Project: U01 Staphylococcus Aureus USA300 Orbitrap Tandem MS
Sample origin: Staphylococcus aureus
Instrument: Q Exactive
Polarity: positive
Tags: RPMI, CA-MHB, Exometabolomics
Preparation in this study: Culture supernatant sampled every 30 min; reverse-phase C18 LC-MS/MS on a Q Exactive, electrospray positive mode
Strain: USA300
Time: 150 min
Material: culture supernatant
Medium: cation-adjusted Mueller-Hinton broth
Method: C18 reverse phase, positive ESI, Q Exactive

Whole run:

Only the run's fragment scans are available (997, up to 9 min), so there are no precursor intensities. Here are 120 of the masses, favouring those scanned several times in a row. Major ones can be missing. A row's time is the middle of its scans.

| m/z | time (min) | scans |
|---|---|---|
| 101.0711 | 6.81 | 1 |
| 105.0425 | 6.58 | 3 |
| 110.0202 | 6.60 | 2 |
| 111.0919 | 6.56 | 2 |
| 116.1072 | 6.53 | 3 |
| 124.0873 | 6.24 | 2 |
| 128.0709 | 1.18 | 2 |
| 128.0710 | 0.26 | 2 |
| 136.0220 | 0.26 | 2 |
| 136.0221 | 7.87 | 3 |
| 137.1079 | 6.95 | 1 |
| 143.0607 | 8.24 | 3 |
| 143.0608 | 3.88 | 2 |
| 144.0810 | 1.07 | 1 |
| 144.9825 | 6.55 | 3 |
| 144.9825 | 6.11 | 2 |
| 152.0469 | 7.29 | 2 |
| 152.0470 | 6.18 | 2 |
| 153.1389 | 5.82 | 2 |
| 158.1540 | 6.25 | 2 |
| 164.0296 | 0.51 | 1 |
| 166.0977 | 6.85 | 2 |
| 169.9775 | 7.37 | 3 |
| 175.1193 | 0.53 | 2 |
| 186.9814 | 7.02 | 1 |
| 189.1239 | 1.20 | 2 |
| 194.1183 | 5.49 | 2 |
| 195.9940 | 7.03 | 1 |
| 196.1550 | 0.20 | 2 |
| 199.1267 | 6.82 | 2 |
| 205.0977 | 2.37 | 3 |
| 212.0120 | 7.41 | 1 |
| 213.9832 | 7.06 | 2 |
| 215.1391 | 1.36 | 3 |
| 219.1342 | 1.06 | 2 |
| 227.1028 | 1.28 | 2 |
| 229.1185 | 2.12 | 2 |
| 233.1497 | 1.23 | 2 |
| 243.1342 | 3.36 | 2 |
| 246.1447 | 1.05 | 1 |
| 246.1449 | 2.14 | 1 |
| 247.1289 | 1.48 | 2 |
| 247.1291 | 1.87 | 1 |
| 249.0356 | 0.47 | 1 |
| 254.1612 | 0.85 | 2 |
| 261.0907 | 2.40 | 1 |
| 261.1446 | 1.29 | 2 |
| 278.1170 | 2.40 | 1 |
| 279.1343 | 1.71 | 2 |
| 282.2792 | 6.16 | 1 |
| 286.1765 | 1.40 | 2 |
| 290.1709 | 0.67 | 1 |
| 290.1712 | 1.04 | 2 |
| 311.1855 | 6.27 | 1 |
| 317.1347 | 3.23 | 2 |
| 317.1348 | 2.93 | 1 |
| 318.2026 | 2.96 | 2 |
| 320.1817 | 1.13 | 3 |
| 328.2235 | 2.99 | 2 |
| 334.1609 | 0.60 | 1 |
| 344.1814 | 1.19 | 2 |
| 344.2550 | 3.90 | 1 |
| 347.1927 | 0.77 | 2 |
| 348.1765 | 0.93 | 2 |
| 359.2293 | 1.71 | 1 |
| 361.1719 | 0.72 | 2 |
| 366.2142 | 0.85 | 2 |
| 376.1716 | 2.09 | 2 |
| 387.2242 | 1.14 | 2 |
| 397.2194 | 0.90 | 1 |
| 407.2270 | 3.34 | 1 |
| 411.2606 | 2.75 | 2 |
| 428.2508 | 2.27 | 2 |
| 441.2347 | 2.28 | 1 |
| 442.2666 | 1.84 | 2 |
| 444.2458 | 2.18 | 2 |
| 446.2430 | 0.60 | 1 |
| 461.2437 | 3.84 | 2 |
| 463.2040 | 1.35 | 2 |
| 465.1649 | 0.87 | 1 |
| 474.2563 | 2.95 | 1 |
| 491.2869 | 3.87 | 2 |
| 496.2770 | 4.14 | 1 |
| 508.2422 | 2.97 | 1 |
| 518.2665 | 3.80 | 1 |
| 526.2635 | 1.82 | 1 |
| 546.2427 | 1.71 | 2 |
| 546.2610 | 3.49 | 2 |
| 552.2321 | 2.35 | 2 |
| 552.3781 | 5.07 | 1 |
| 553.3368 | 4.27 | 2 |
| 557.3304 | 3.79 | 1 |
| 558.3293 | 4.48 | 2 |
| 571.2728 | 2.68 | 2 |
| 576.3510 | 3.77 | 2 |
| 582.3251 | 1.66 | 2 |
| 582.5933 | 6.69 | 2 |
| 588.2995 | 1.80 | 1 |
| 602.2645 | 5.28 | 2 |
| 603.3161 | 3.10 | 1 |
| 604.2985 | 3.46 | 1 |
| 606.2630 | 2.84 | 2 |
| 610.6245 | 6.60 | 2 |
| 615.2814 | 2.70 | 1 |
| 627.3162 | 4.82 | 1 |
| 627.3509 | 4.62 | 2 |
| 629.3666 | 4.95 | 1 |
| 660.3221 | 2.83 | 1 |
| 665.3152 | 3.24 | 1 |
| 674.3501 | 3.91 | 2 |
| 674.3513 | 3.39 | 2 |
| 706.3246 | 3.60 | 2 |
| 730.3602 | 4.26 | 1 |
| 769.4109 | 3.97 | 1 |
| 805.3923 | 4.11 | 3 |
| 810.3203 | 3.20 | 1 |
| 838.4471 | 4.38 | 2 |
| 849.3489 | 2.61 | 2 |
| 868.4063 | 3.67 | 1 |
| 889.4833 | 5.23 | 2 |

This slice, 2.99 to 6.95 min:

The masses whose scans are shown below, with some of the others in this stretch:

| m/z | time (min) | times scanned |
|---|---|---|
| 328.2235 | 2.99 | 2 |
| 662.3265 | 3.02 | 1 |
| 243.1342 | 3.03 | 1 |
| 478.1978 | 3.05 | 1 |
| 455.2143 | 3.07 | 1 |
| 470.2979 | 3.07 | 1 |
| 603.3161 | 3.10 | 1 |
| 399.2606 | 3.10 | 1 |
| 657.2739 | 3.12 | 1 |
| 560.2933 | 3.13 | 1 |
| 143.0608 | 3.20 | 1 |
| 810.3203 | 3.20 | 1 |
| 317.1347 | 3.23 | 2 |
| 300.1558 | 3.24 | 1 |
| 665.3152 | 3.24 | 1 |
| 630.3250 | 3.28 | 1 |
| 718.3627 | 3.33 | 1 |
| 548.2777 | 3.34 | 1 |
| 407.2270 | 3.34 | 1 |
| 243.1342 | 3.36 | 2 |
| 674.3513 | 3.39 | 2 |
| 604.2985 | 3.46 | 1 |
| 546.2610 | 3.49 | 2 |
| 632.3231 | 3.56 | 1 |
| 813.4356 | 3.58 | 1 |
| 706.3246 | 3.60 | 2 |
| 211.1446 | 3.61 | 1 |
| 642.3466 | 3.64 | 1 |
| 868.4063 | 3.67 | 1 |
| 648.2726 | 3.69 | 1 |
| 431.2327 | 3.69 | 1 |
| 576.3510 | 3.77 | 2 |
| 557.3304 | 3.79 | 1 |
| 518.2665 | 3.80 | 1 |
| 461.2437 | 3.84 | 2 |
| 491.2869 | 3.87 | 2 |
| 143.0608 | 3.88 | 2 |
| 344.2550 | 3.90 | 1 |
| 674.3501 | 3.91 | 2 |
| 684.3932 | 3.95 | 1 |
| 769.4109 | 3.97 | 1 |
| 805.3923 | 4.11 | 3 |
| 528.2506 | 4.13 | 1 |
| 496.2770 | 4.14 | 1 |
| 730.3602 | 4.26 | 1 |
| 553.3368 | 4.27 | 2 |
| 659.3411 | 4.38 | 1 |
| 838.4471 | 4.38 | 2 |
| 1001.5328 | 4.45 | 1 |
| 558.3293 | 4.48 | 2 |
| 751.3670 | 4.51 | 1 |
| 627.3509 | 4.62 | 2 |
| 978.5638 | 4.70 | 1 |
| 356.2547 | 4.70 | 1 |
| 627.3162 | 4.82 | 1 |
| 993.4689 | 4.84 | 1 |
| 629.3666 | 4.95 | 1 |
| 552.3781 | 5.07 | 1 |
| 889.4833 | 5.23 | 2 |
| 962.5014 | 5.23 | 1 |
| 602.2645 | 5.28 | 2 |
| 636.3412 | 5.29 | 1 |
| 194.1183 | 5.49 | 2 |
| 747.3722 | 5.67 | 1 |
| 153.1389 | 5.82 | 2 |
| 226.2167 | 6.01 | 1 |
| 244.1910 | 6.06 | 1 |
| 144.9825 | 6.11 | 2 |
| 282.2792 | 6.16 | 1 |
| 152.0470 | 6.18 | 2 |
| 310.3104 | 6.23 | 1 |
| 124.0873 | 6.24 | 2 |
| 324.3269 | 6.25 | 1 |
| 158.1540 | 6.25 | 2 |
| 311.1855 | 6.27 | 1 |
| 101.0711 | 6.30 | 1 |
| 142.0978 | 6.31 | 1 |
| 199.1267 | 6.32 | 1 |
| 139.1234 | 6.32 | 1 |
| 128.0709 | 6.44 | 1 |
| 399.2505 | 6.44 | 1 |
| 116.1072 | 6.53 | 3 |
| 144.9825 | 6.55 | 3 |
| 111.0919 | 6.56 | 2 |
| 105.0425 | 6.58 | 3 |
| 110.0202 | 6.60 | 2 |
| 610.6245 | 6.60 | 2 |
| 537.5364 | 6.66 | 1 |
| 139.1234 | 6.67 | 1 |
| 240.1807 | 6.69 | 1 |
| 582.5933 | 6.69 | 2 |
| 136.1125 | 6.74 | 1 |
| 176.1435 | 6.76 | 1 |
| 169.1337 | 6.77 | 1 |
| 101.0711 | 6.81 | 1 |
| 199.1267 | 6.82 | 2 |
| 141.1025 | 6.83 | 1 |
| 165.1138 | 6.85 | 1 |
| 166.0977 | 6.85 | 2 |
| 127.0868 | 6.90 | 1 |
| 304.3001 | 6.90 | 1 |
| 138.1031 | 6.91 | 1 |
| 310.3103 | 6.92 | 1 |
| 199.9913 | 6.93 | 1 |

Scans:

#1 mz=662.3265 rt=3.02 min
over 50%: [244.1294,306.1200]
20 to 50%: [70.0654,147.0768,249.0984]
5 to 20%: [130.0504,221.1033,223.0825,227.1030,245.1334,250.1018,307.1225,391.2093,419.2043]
C29H44N9O9+; most likely C29H43N9O9 as [M+H]+. No structure assigned. Class: Polypeptides.
Structure candidates for C29H43N9O9 [M+H]+, most likely first: CC(C)CC(NC(=O)CNC(=O)C(Cc1cnc[nH]1)NC(=O)C1CCC(=O)N1)C(=O)N1CCCC1C(=O)NC(CCC(N)=O)C(=O)O (in silico) 0.12 | CCC(C)C(NC(=O)CNC(=O)C(Cc1cnc[nH]1)NC(=O)C1CCC(=O)N1)C(=O)N1CCCC1C(=O)NC(CCC(N)=O)C(=O)O (in silico) 0.09 | not listed 0.79
Peak assignments: m/z 70.0654 C4H8N+ | m/z 130.0504 C5H8NO3+ | m/z 147.0768 C5H11N2O3+ | m/z 227.1030 C10H15N2O4+ | m/z 244.1294 C10H18N3O4+

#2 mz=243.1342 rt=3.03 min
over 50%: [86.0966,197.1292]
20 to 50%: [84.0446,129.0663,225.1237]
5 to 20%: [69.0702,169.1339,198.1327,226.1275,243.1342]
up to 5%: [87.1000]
C11H19N2O4+; most likely C11H18N2O4 as [M+H]+. No structure assigned.
Structure candidates for C11H18N2O4 [M+H]+, most likely first: 3-(5-butan-2-yl-3,6-dioxopiperazin-2-yl)propanoic acid, CCC(C)C1NC(=O)C(CCC(=O)O)NC1=O 0.07 | PyroglutamylIsoleucine, CCC(C)C(NC(=O)C1CCC(=O)N1)C(=O)O 0.06 | Pyroglutamylleucine, CC(C)CC(NC(=O)C1CCC(=O)N1)C(=O)O 0.05 | not listed 0.82
Peak assignments: m/z 69.0702 C5H9+ | m/z 84.0446 C4H6NO+ | m/z 86.0966 C5H12N+ | m/z 129.0663 C5H9N2O2+ | m/z 169.1339 C9H17N2O+ loss of C2H2O3 | m/z 197.1292 C10H17N2O2+ loss of CH2O2 | m/z 225.1237 C11H17N2O3+ loss of H2O | m/z 243.1342 C11H19N2O4+ (precursor)

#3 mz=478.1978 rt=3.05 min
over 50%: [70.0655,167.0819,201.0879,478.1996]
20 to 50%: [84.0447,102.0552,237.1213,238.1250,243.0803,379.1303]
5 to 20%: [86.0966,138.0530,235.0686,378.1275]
Composition C18H32N5O8S+; not identified further. Possibly formed in the source.
Peak assignments: m/z 70.0655 C4H8N+ | m/z 84.0447 C4H6NO+ | m/z 86.0966 C5H12N+ | m/z 102.0552 C4H8NO2+ | m/z 167.0819 C8H11N2O2+ | m/z 201.0879 C8H13N2O4+ | m/z 235.0686 C6H11N4O6+ | m/z 238.1250 C11H18N4S+• | m/z 478.1996 C18H32N5O8S+ (precursor)

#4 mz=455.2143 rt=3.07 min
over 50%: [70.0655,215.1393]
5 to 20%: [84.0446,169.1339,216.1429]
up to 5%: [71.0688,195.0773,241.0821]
Composition C20H31N4O8+; not identified further.
Peak assignments: m/z 70.0655 C4H8N+ | m/z 84.0446 C4H6NO+ | m/z 169.1339 C9H17N2O+ | m/z 215.1393 C10H19N2O3+

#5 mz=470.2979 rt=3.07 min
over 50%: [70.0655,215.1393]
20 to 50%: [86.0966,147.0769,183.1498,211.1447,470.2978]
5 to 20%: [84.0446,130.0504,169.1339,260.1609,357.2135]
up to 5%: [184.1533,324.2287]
C22H40N5O6+; most likely C22H39N5O6 as [M+H]+. No structure assigned.
Peak assignments: m/z 70.0655 C4H8N+ | m/z 84.0446 C4H6NO+ | m/z 86.0966 C5H12N+ | m/z 130.0504 C5H8NO3+ | m/z 147.0769 C5H11N2O3+ | m/z 169.1339 C9H17N2O+ | m/z 183.1498 C10H19N2O+ | m/z 211.1447 C11H19N2O2+ | m/z 215.1393 C10H19N2O3+ | m/z 260.1609 C11H22N3O4+ | m/z 324.2287 C17H30N3O3+ | m/z 357.2135 C16H29N4O5+ | m/z 470.2978 C22H40N5O6+ (precursor)

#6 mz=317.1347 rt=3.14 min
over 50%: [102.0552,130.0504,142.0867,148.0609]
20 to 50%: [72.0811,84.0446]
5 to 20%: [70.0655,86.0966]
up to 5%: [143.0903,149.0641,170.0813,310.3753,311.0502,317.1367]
C13H21N2O7+; most likely C13H20N2O7 as [M+H]+. No structure assigned.
Structure candidates for C13H20N2O7 [M+H]+, most likely first: CC(=O)C(=O)NC(C(=O)NC(CCC(=O)O)C(=O)O)C(C)C (in silico) 0.12 | not listed 0.88
Peak assignments: m/z 70.0655 C4H8N+ | m/z 72.0811 C4H10N+ | m/z 84.0446 C4H6NO+ | m/z 86.0966 C5H12N+ | m/z 102.0552 C4H8NO2+ | m/z 130.0504 C5H8NO3+ | m/z 142.0867 C7H12NO2+ | m/z 148.0609 C5H10NO4+ | m/z 317.1367 C13H21N2O7+ (precursor)

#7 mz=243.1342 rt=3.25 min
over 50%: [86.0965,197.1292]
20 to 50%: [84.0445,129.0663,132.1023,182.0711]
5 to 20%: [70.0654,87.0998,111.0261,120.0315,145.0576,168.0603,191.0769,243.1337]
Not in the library, but it fragments like Pyroglutamylvaline (CC(C)C(NC(=O)C1CCC(=O)N1)C(=O)O) offset by +14.0157 = +CH2. So [M+H]+ of C11H18N2O4. The formula is firmer than the structure.
Peak assignments: m/z 70.0654 C4H8N+ | m/z 84.0445 C4H6NO+ | m/z 86.0965 C5H12N+ | m/z 129.0663 C5H9N2O2+ | m/z 132.1023 C6H14NO2+ | m/z 197.1292 C10H17N2O2+ loss of CH2O2 | m/z 243.1337 C11H19N2O4+ (precursor)

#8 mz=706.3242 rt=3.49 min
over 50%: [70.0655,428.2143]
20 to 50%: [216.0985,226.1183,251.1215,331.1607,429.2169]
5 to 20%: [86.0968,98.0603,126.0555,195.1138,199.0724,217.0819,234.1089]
C32H48N7O9S+; most likely C32H47N7O9S as [M+H]+. No structure assigned.
Structure candidates for C32H47N7O9S [M+H]+, most likely first: CSCCC(N)C(=O)NC(Cc1ccccc1)C(=O)N1CCCC1C(=O)N1CCCC1C(=O)NC(CCC(N)=O)C(=O)NC(CO)C(=O)O (in silico) 0.18 | not listed 0.82
Peak assignments: m/z 70.0655 C4H8N+ | m/z 86.0968 C5H12N+ | m/z 98.0603 C5H8NO+ | m/z 126.0555 C6H8NO2+ | m/z 195.1138 C10H15N2O2+ | m/z 216.0985 C8H14N3O4+ | m/z 217.0819 C8H13N2O5+ | m/z 226.1183 C10H16N3O3+ | m/z 234.1089 C8H16N3O5+ | m/z 251.1215 C13H19N2OS+

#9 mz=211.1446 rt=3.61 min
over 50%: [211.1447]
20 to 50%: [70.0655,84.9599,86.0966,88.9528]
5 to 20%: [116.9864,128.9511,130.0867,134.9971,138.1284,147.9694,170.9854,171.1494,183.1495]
Composition C11H19N2O2+; not identified further. Possibly formed in the source.
Peak assignments: m/z 70.0655 C4H8N+ | m/z 86.0966 C5H12N+ | m/z 130.0867 C6H12NO2+ loss of C5H7N | m/z 138.1284 C9H16N+ loss of C2H3NO2 | m/z 183.1495 C10H19N2O+ loss of CO | m/z 211.1447 C11H19N2O2+ (precursor)

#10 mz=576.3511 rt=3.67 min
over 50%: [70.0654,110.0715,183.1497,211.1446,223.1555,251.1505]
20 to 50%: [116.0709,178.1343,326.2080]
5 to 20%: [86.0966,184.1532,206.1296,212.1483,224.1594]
C28H46N7O6+; most likely C28H45N7O6 as [M+H]+. No structure assigned. Class: Polypeptides.
Peak assignments: m/z 70.0654 C4H8N+ | m/z 86.0966 C5H12N+ | m/z 110.0715 C5H8N3+ | m/z 116.0709 C5H10NO2+ | m/z 178.1343 C10H16N3+ | m/z 183.1497 C10H19N2O+ | m/z 206.1296 C11H16N3O+ | m/z 211.1446 C11H19N2O2+ | m/z 326.2080 C16H28N3O4+

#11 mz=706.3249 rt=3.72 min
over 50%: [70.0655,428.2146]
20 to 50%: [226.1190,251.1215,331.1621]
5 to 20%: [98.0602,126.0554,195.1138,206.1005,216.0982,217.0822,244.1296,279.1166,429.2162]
C32H48N7O9S+; most likely C32H47N7O9S as [M+H]+. No structure assigned.
Structure candidates for C32H47N7O9S [M+H]+, most likely first: CSCCC(N)C(=O)NC(Cc1ccccc1)C(=O)N1CCCC1C(=O)N1CCCC1C(=O)NC(CCC(N)=O)C(=O)NC(CO)C(=O)O (in silico) 0.19 | not listed 0.81
Peak assignments: m/z 70.0655 C4H8N+ | m/z 98.0602 C5H8NO+ | m/z 126.0554 C6H8NO2+ | m/z 195.1138 C10H15N2O2+ | m/z 216.0982 C8H14N3O4+ | m/z 217.0822 C8H13N2O5+ | m/z 226.1190 C10H16N3O3+ | m/z 244.1296 C10H18N3O4+ | m/z 251.1215 C13H19N2OS+ | m/z 331.1621 C13H23N4O6+ | m/z 428.2146 C18H30N5O7+

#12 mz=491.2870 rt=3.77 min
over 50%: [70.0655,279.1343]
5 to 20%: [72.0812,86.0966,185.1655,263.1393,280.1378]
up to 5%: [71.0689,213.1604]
C25H39N4O6+; most likely C25H38N4O6 as [M+H]+. No structure assigned.
Structure candidates for C25H38N4O6 [M+H]+, most likely first: CCC(C)C(N)C(=O)NC(C(=O)N1CCCC1C(=O)NC(Cc1ccc(O)cc1)C(=O)O)C(C)C (in silico) 0.08 | CCC(C)C(NC(=O)C(N)C(C)C)C(=O)N1CCCC1C(=O)NC(Cc1ccc(O)cc1)C(=O)O (in silico) 0.03 | not listed 0.89
Peak assignments: m/z 70.0655 C4H8N+ | m/z 72.0812 C4H10N+ | m/z 86.0966 C5H12N+ | m/z 185.1655 C10H21N2O+ | m/z 263.1393 C14H19N2O3+ | m/z 279.1343 C14H19N2O4+

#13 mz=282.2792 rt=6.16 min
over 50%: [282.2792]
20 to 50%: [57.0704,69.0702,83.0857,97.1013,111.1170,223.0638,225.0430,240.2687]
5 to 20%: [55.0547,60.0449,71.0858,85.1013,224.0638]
Composition C18H36NO+; not identified further.
Structure candidates, most likely first: N-[(E)-hexadec-2-enyl]acetamide, CCCCCCCCCCCCCC=CCNC(C)=O as [M+H]+ 0.43 | N-[(2S,3R)-3-hydroxyhexadecan-2-yl]acetamide, CCCCCCCCCCCCCC(O)C(C)NC(C)=O as [M+H-H2O]+ 0.08 | not listed 0.49
Peak assignments: m/z 55.0547 C4H7+ | m/z 57.0704 C4H9+ | m/z 60.0449 C2H6NO+ | m/z 69.0702 C5H9+ | m/z 71.0858 C5H11+ | m/z 83.0857 C6H11+ | m/z 85.1013 C6H13+ | m/z 97.1013 C7H13+ | m/z 111.1170 C8H15+ | m/z 240.2687 C16H34N+ loss of C2H2O | m/z 282.2792 C18H36NO+ (precursor)

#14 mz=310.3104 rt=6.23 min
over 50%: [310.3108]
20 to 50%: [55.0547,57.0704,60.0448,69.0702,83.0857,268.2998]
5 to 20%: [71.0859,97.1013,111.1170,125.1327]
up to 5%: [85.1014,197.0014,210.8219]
Composition C20H40NO+; not identified further.
Peak assignments: m/z 55.0547 C4H7+ | m/z 57.0704 C4H9+ | m/z 60.0448 C2H6NO+ | m/z 69.0702 C5H9+ | m/z 71.0859 C5H11+ | m/z 83.0857 C6H11+ | m/z 85.1014 C6H13+ | m/z 97.1013 C7H13+ | m/z 111.1170 C8H15+ | m/z 125.1327 C9H17+ | m/z 268.2998 C18H38N+ loss of C2H2O | m/z 310.3108 C20H40NO+ (precursor)

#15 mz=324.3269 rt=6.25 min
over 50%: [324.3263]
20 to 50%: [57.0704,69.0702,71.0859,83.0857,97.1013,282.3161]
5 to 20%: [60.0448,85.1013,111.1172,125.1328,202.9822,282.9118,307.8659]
Composition C21H42NO+; not identified further.
Peak assignments: m/z 57.0704 C4H9+ | m/z 60.0448 C2H6NO+ | m/z 69.0702 C5H9+ | m/z 71.0859 C5H11+ | m/z 83.0857 C6H11+ | m/z 85.1013 C6H13+ | m/z 97.1013 C7H13+ | m/z 111.1172 C8H15+ | m/z 125.1328 C9H17+ | m/z 282.3161 C19H40N+ loss of C2H2O | m/z 324.3263 C21H42NO+ (precursor)

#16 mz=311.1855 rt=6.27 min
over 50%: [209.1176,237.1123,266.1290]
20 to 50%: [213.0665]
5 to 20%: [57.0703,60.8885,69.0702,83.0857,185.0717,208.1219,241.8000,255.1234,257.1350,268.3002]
Mass differences fit C2H7N to 266.1290. Small ions: 83.0857 C6H11+, 69.0702 C5H9+, 57.0703 C4H9+. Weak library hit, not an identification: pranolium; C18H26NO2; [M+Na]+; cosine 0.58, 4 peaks.

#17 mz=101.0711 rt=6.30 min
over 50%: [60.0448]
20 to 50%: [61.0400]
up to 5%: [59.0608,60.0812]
Composition C4H9N2O+; not identified further.
Peak assignments: m/z 59.0608 C2H7N2+ loss of C2H2O | m/z 60.0448 C2H6NO+ loss of C2H3N

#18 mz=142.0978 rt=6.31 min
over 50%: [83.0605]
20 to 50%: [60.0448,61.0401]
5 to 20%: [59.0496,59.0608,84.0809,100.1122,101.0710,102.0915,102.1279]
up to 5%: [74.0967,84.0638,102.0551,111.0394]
Tentative composition C6H12N3O+.
Peak assignments: m/z 59.0496 C3H7O+ loss of C3H5N3 | m/z 59.0608 C2H7N2+ loss of C4H5NO | m/z 60.0448 C2H6NO+ loss of C4H6N2 | m/z 74.0967 C4H12N+ loss of C2N2O | m/z 83.0605 C4H7N2+ loss of C2H5NO | m/z 84.0809 C5H10N+ loss of CH2N2O | m/z 101.0710 C4H9N2O+ loss of C2H3N | m/z 102.0915 C5H12NO+ loss of CN2

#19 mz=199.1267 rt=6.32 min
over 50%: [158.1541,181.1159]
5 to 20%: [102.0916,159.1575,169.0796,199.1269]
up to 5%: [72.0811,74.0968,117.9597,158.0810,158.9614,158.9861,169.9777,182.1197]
Mass differences fit H2O to 181.1159.

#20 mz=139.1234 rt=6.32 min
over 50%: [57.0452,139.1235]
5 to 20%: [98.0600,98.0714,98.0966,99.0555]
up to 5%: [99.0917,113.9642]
Tentative composition C8H15N2+.
Peak assignments: m/z 57.0452 C2H5N2+ loss of C6H10 | m/z 98.0966 C6H12N+ loss of C2H3N | m/z 139.1235 C8H15N2+ (precursor)

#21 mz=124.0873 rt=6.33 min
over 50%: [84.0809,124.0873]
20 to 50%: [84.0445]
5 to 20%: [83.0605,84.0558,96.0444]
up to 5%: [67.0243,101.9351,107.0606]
C6H10N3+; most likely C6H9N3 as [M+H]+. No structure assigned.
Structure candidates for C6H9N3 [M+H]+, most likely first: 2-amino-4,6-dimethylpyrimidine, Cc1cc(C)nc(N)n1 0.44 | 2,5-dimethylpyrimidin-4-amine, Cc1ncc(C)c(N)n1 0.07 | not listed 0.49
Peak assignments: m/z 83.0605 C4H7N2+ loss of C2H3N | m/z 84.0558 C3H6N3+ loss of C3H4 | m/z 84.0809 C5H10N+ loss of CN2 | m/z 124.0873 C6H10N3+ (precursor)

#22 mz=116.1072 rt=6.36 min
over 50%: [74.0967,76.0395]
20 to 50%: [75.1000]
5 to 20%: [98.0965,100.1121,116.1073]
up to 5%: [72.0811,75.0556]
Composition C6H14NO+; not identified further. Much of the strong signal is not assigned to this ion.

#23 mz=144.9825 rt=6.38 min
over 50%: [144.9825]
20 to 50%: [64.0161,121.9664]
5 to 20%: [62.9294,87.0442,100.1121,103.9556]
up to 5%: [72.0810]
Not annotated.

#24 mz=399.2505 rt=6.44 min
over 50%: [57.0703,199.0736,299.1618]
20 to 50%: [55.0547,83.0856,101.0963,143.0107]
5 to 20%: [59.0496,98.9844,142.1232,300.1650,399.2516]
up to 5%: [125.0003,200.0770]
C18H39O7P, seen as [M+H]+; assigned to Tri(butoxyethyl)phosphate, CCCCOCCOP(=O)(OCCOCCCC)OCCOCCCC. Class: Organic phosphoric acids and derivatives.
Structure candidates for C18H39O7P [M+H]+, most likely first: Tri(butoxyethyl)phosphate, CCCCOCCOP(=O)(OCCOCCCC)OCCOCCCC 0.96 | not listed 0.04
Peak assignments: m/z 55.0547 C4H7+ | m/z 57.0703 C4H9+ (*CCCC) | m/z 59.0496 C3H7O+ | m/z 83.0856 C6H11+ | m/z 98.9844 H4O4P+ | m/z 101.0963 C6H13O+ (*CCOCCCC) | m/z 125.0003 C2H6O4P+ | m/z 143.0107 C2H8O5P+ | m/z 199.0736 C6H16O5P+ | m/z 299.1618 C12H28O6P+ (*OP(=O)(OCCOCCCC)OCCOCCCC) | m/z 399.2516 C18H40O7P+ (precursor)

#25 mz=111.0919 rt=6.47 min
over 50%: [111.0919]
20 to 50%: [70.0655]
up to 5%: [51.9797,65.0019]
Composition C6H11N2+; not identified further.
Peak assignments: m/z 70.0655 C4H8N+ loss of C2H3N | m/z 111.0919 C6H11N2+ (precursor)

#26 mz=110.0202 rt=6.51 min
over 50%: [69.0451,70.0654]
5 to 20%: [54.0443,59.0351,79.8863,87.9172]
Not annotated.

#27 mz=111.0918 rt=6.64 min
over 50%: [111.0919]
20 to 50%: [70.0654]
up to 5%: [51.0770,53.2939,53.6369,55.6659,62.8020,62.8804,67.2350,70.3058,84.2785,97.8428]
Composition C6H11N2+; not identified further. A better scan would help confirm this.
Peak assignments: m/z 70.0654 C4H8N+ loss of C2H3N | m/z 111.0919 C6H11N2+ (precursor)

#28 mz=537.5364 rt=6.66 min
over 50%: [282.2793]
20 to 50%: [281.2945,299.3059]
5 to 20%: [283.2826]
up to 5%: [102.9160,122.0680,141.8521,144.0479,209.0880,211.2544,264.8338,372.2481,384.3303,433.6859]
Tentative formulas, best first: C34H69N2O2+, score 0.59. Top candidate: [M+H]+ of C34H68N2O2. Assuming C34H69N2O2+: assigned product ions: 299.3059 C18H39N2O+, 282.2793 C18H36NO+, 281.2945 C18H37N2+.

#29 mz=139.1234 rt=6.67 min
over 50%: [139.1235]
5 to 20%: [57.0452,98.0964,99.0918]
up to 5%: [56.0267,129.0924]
Composition C8H15N2+; not identified further.
Peak assignments: m/z 57.0452 C2H5N2+ loss of C6H10 | m/z 98.0964 C6H12N+ loss of C2H3N | m/z 99.0918 C5H11N2+ loss of C3H4 | m/z 139.1235 C8H15N2+ (precursor)

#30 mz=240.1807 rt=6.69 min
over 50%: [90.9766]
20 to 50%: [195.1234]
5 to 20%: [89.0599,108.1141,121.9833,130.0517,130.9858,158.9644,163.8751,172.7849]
Mass differences fit C2H7N to 195.1234.

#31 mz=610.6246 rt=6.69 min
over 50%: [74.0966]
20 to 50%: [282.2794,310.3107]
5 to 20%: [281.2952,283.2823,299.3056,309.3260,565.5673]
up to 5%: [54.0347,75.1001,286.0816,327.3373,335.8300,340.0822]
Mass differences fit C2H7N to 565.5673. Tentative formulas, best first: C38H80N3O2+, score 0.80. Top candidate: [M+H]+ of C38H79N3O2. Assuming C38H80N3O2+: assigned product ions: 565.5673 C36H73N2O2+, 327.3373 C20H43N2O+, 310.3107 C20H40NO+, 309.3260 C20H41N2+, 299.3056 C18H39N2O+, 282.2794 C18H36NO+, 281.2952 C18H37N2+, 74.0966 C4H12N+.

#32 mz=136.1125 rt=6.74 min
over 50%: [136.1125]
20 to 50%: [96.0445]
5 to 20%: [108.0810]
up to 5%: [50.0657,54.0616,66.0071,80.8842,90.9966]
Composition C9H14N+; not identified further. A better scan would help confirm this.

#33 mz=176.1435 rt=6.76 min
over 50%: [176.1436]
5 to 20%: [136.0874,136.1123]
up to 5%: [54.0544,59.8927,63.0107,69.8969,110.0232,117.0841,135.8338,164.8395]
Tentative composition C12H18N+.

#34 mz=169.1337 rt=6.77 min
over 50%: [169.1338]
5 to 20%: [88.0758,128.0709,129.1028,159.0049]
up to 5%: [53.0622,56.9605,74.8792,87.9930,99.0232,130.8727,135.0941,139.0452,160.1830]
Small ions: 129.1028 C6H13N2O+, 88.0758 C4H10NO+.

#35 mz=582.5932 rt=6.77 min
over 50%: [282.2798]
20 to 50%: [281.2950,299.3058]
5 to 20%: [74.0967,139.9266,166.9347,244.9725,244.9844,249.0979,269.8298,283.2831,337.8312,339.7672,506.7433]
[M+NH4]+ of C36H72N2O2; a weak lead is N-[2-(hexadecanoylamino)ethyl]octadecanamide, CCCCCCCCCCCCCCCCCC(=O)NCCNC(=O)CCCCCCCCCCCCCCC or something close to it. A better scan would help confirm this.
Peak assignments: m/z 74.0967 C4H12N+ | m/z 281.2950 C18H37N2+ | m/z 282.2798 C18H36NO+ | m/z 299.3058 C18H39N2O+

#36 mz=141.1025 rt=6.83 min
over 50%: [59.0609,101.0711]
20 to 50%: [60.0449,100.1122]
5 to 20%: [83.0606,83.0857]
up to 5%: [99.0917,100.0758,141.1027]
Composition C7H13N2O+; not identified further.
Peak assignments: m/z 59.0609 C2H7N2+ loss of C5H6O | m/z 60.0449 C2H6NO+ loss of C5H7N | m/z 83.0606 C4H7N2+ loss of C3H6O | m/z 83.0857 C6H11+ loss of CH2N2O | m/z 101.0711 C4H9N2O+ loss of C3H4 | m/z 141.1027 C7H13N2O+ (precursor)

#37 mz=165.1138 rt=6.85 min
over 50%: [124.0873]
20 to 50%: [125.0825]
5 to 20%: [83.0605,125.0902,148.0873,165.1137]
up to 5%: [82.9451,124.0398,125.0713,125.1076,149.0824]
Composition C8H13N4+; not identified further.
Peak assignments: m/z 83.0605 C4H7N2+ loss of C4H6N2 | m/z 124.0873 C6H10N3+ loss of C2H3N | m/z 125.0825 C5H9N4+ loss of C3H4 | m/z 148.0873 C8H10N3+ loss of NH3 | m/z 165.1137 C8H13N4+ (precursor)

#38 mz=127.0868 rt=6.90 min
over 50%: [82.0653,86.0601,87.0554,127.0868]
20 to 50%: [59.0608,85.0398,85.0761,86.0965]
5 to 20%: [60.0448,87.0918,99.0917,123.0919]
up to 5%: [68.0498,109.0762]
Composition C6H11N2O+; not identified further.
Peak assignments: m/z 59.0608 C2H7N2+ loss of C4H4O | m/z 60.0448 C2H6NO+ loss of C4H5N | m/z 82.0653 C5H8N+ loss of CH3NO | m/z 85.0398 C3H5N2O+ loss of C3H6 | m/z 85.0761 C4H9N2+ loss of C2H2O | m/z 86.0601 C4H8NO+ loss of C2H3N | m/z 87.0554 C3H7N2O+ loss of C3H4 | m/z 99.0917 C5H11N2+ loss of CO | m/z 109.0762 C6H9N2+ loss of H2O | m/z 127.0868 C6H11N2O+ (precursor)

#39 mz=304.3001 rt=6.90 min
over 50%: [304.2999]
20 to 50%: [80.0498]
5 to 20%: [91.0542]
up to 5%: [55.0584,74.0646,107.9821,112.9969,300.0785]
Composition C21H38N+; not identified further.
Peak assignments: m/z 80.0498 C5H6N+ | m/z 91.0542 C7H7+ | m/z 304.2999 C21H38N+ (precursor)

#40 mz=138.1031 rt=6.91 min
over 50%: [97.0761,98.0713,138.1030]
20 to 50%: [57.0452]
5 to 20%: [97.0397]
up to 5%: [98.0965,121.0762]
Composition C7H12N3+; not identified further.
Peak assignments: m/z 57.0452 C2H5N2+ loss of C5H7N | m/z 97.0761 C5H9N2+ loss of C2H3N | m/z 98.0713 C4H8N3+ loss of C3H4 | m/z 98.0965 C6H12N+ loss of CN2 | m/z 138.1030 C7H12N3+ (precursor)

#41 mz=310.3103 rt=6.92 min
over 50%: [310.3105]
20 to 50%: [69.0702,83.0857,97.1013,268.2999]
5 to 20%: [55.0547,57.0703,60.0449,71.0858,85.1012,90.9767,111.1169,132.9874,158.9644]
Composition C20H40NO+; not identified further.
Peak assignments: m/z 55.0547 C4H7+ | m/z 57.0703 C4H9+ | m/z 60.0449 C2H6NO+ | m/z 69.0702 C5H9+ | m/z 71.0858 C5H11+ | m/z 83.0857 C6H11+ | m/z 85.1012 C6H13+ | m/z 97.1013 C7H13+ | m/z 111.1169 C8H15+ | m/z 268.2999 C18H38N+ loss of C2H2O | m/z 310.3105 C20H40NO+ (precursor)

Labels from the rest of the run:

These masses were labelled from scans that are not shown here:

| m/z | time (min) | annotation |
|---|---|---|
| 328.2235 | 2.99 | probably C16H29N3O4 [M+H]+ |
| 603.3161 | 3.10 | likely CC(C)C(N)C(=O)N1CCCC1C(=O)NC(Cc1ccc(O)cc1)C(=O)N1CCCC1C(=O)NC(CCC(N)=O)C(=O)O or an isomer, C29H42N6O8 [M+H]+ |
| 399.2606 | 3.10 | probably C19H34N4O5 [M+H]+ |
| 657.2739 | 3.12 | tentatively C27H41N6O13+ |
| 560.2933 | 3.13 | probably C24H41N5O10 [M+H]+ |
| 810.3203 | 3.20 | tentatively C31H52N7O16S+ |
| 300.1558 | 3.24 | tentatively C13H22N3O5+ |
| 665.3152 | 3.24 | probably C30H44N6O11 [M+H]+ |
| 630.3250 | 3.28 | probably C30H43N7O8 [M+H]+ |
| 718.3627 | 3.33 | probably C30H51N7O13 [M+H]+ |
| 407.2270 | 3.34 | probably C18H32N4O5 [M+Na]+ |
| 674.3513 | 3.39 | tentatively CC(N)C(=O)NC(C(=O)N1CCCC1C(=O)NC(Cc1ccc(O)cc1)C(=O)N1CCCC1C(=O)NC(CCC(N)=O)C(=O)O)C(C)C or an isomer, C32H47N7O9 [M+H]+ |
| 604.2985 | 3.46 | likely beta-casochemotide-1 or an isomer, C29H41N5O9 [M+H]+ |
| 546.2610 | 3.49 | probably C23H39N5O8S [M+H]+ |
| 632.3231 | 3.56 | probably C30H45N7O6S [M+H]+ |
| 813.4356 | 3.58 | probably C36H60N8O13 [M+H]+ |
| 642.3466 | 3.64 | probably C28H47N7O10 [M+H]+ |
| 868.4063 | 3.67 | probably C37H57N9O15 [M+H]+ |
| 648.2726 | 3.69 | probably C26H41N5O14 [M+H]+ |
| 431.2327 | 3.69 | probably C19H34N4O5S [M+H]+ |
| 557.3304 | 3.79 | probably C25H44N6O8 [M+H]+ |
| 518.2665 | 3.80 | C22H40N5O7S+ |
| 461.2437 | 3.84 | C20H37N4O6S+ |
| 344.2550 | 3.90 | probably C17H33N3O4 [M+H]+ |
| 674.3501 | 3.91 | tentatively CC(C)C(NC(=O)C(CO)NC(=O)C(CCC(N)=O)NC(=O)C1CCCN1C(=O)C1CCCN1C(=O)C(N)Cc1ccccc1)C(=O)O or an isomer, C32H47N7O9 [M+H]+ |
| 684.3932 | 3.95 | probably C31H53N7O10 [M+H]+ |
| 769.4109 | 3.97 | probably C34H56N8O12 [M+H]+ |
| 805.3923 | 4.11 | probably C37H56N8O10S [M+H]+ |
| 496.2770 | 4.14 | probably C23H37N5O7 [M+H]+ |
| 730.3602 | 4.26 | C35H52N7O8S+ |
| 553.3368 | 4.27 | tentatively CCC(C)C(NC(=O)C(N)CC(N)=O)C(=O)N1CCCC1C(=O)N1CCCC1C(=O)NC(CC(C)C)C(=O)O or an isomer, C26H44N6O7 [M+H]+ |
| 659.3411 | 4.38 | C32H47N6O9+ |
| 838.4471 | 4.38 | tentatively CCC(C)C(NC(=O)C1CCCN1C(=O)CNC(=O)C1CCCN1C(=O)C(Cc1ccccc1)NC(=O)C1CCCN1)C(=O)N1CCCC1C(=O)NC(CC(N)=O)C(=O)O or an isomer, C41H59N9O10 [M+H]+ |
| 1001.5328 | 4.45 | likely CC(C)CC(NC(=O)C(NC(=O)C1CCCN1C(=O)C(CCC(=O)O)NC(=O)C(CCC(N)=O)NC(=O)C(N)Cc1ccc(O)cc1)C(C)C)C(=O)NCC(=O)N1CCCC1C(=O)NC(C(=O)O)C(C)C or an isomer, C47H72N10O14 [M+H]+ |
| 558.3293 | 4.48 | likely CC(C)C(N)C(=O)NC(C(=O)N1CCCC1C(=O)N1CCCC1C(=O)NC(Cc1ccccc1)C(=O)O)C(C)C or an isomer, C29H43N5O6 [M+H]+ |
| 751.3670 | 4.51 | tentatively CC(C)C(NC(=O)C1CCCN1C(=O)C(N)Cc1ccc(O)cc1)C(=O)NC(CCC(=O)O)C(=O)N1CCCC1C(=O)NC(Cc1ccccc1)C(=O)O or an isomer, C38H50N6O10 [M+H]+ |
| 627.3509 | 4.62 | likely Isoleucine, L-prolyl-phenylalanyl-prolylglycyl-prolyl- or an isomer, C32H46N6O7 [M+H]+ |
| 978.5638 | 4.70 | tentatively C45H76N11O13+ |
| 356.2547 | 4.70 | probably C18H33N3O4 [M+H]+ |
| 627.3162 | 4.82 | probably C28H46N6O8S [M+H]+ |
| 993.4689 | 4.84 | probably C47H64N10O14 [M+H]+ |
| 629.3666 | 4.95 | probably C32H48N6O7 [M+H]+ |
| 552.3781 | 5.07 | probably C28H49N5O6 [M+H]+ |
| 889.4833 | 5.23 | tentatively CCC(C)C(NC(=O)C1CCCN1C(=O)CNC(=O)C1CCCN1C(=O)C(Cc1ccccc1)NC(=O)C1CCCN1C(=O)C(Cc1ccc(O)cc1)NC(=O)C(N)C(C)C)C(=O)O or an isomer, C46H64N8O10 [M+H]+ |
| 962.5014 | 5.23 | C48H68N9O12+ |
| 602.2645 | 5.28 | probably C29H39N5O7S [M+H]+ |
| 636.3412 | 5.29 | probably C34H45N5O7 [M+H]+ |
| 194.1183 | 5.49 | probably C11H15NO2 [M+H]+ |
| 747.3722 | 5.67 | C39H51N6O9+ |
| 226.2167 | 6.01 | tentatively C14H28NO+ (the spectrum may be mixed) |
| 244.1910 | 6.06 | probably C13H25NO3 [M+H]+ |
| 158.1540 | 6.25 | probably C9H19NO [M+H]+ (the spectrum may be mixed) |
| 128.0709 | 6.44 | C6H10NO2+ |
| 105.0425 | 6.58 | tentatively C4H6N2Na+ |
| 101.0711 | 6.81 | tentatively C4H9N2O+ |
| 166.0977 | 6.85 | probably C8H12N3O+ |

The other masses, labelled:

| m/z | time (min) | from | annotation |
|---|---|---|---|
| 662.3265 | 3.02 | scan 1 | probably C29H43N9O9 [M+H]+ |
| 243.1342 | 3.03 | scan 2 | probably C11H18N2O4 [M+H]+ |
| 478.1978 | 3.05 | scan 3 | probably C18H32N5O8S+ |
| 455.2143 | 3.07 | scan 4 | C20H31N4O8+ |
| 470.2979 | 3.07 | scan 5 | probably C22H39N5O6 [M+H]+ |
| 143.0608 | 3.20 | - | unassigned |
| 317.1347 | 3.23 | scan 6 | probably C13H20N2O7 [M+H]+ |
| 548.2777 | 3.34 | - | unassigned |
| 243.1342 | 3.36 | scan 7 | probably C11H18N2O4 [M+H]+ |
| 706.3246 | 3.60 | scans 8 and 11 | probably C32H47N7O9S [M+H]+ |
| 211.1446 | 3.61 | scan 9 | C11H19N2O2+ |
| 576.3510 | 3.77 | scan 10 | probably C28H45N7O6 [M+H]+ |
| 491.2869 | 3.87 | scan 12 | probably C25H38N4O6 [M+H]+ |
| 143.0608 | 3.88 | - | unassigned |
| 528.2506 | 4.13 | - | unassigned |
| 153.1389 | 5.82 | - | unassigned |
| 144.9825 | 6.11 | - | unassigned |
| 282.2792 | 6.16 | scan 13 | C18H36NO+ |
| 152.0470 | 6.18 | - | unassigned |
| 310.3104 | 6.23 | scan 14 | C20H40NO+ |
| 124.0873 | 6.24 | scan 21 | probably C6H9N3 [M+H]+ |
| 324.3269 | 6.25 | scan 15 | C21H42NO+ |
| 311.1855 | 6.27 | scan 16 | unassigned |
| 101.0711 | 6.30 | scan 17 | C4H9N2O+ |
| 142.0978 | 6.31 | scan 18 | tentatively C6H12N3O+ |
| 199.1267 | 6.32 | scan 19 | unassigned |
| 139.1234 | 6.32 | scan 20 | tentatively C8H15N2+ |
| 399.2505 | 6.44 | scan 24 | Tri(butoxyethyl)phosphate, C18H39O7P [M+H]+, usually a lab contaminant |
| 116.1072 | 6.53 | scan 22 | probably C6H14NO+ (the spectrum may be mixed) |
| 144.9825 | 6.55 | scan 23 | unassigned |
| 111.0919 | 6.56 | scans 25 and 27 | C6H11N2+ |
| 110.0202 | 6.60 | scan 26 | unassigned |
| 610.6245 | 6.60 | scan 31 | unassigned |
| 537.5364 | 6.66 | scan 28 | unassigned |
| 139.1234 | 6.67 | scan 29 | C8H15N2+ |
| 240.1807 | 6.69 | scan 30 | unassigned |
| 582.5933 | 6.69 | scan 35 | tentatively N-[2-(hexadecanoylamino)ethyl]octadecanamide or an isomer, C36H72N2O2 [M+NH4]+, usually a lab contaminant |
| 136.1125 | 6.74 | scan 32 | probably C9H14N+ |
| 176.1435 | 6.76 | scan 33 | tentatively C12H18N+ |
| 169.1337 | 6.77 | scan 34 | unassigned |
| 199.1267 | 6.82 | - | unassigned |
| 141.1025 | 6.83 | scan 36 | C7H13N2O+ |
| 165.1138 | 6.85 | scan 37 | C8H13N4+ |
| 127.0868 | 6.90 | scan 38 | C6H11N2O+ |
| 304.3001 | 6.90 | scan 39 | C21H38N+ |
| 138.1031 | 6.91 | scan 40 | C7H12N3+ |
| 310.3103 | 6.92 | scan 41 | C20H40NO+ |
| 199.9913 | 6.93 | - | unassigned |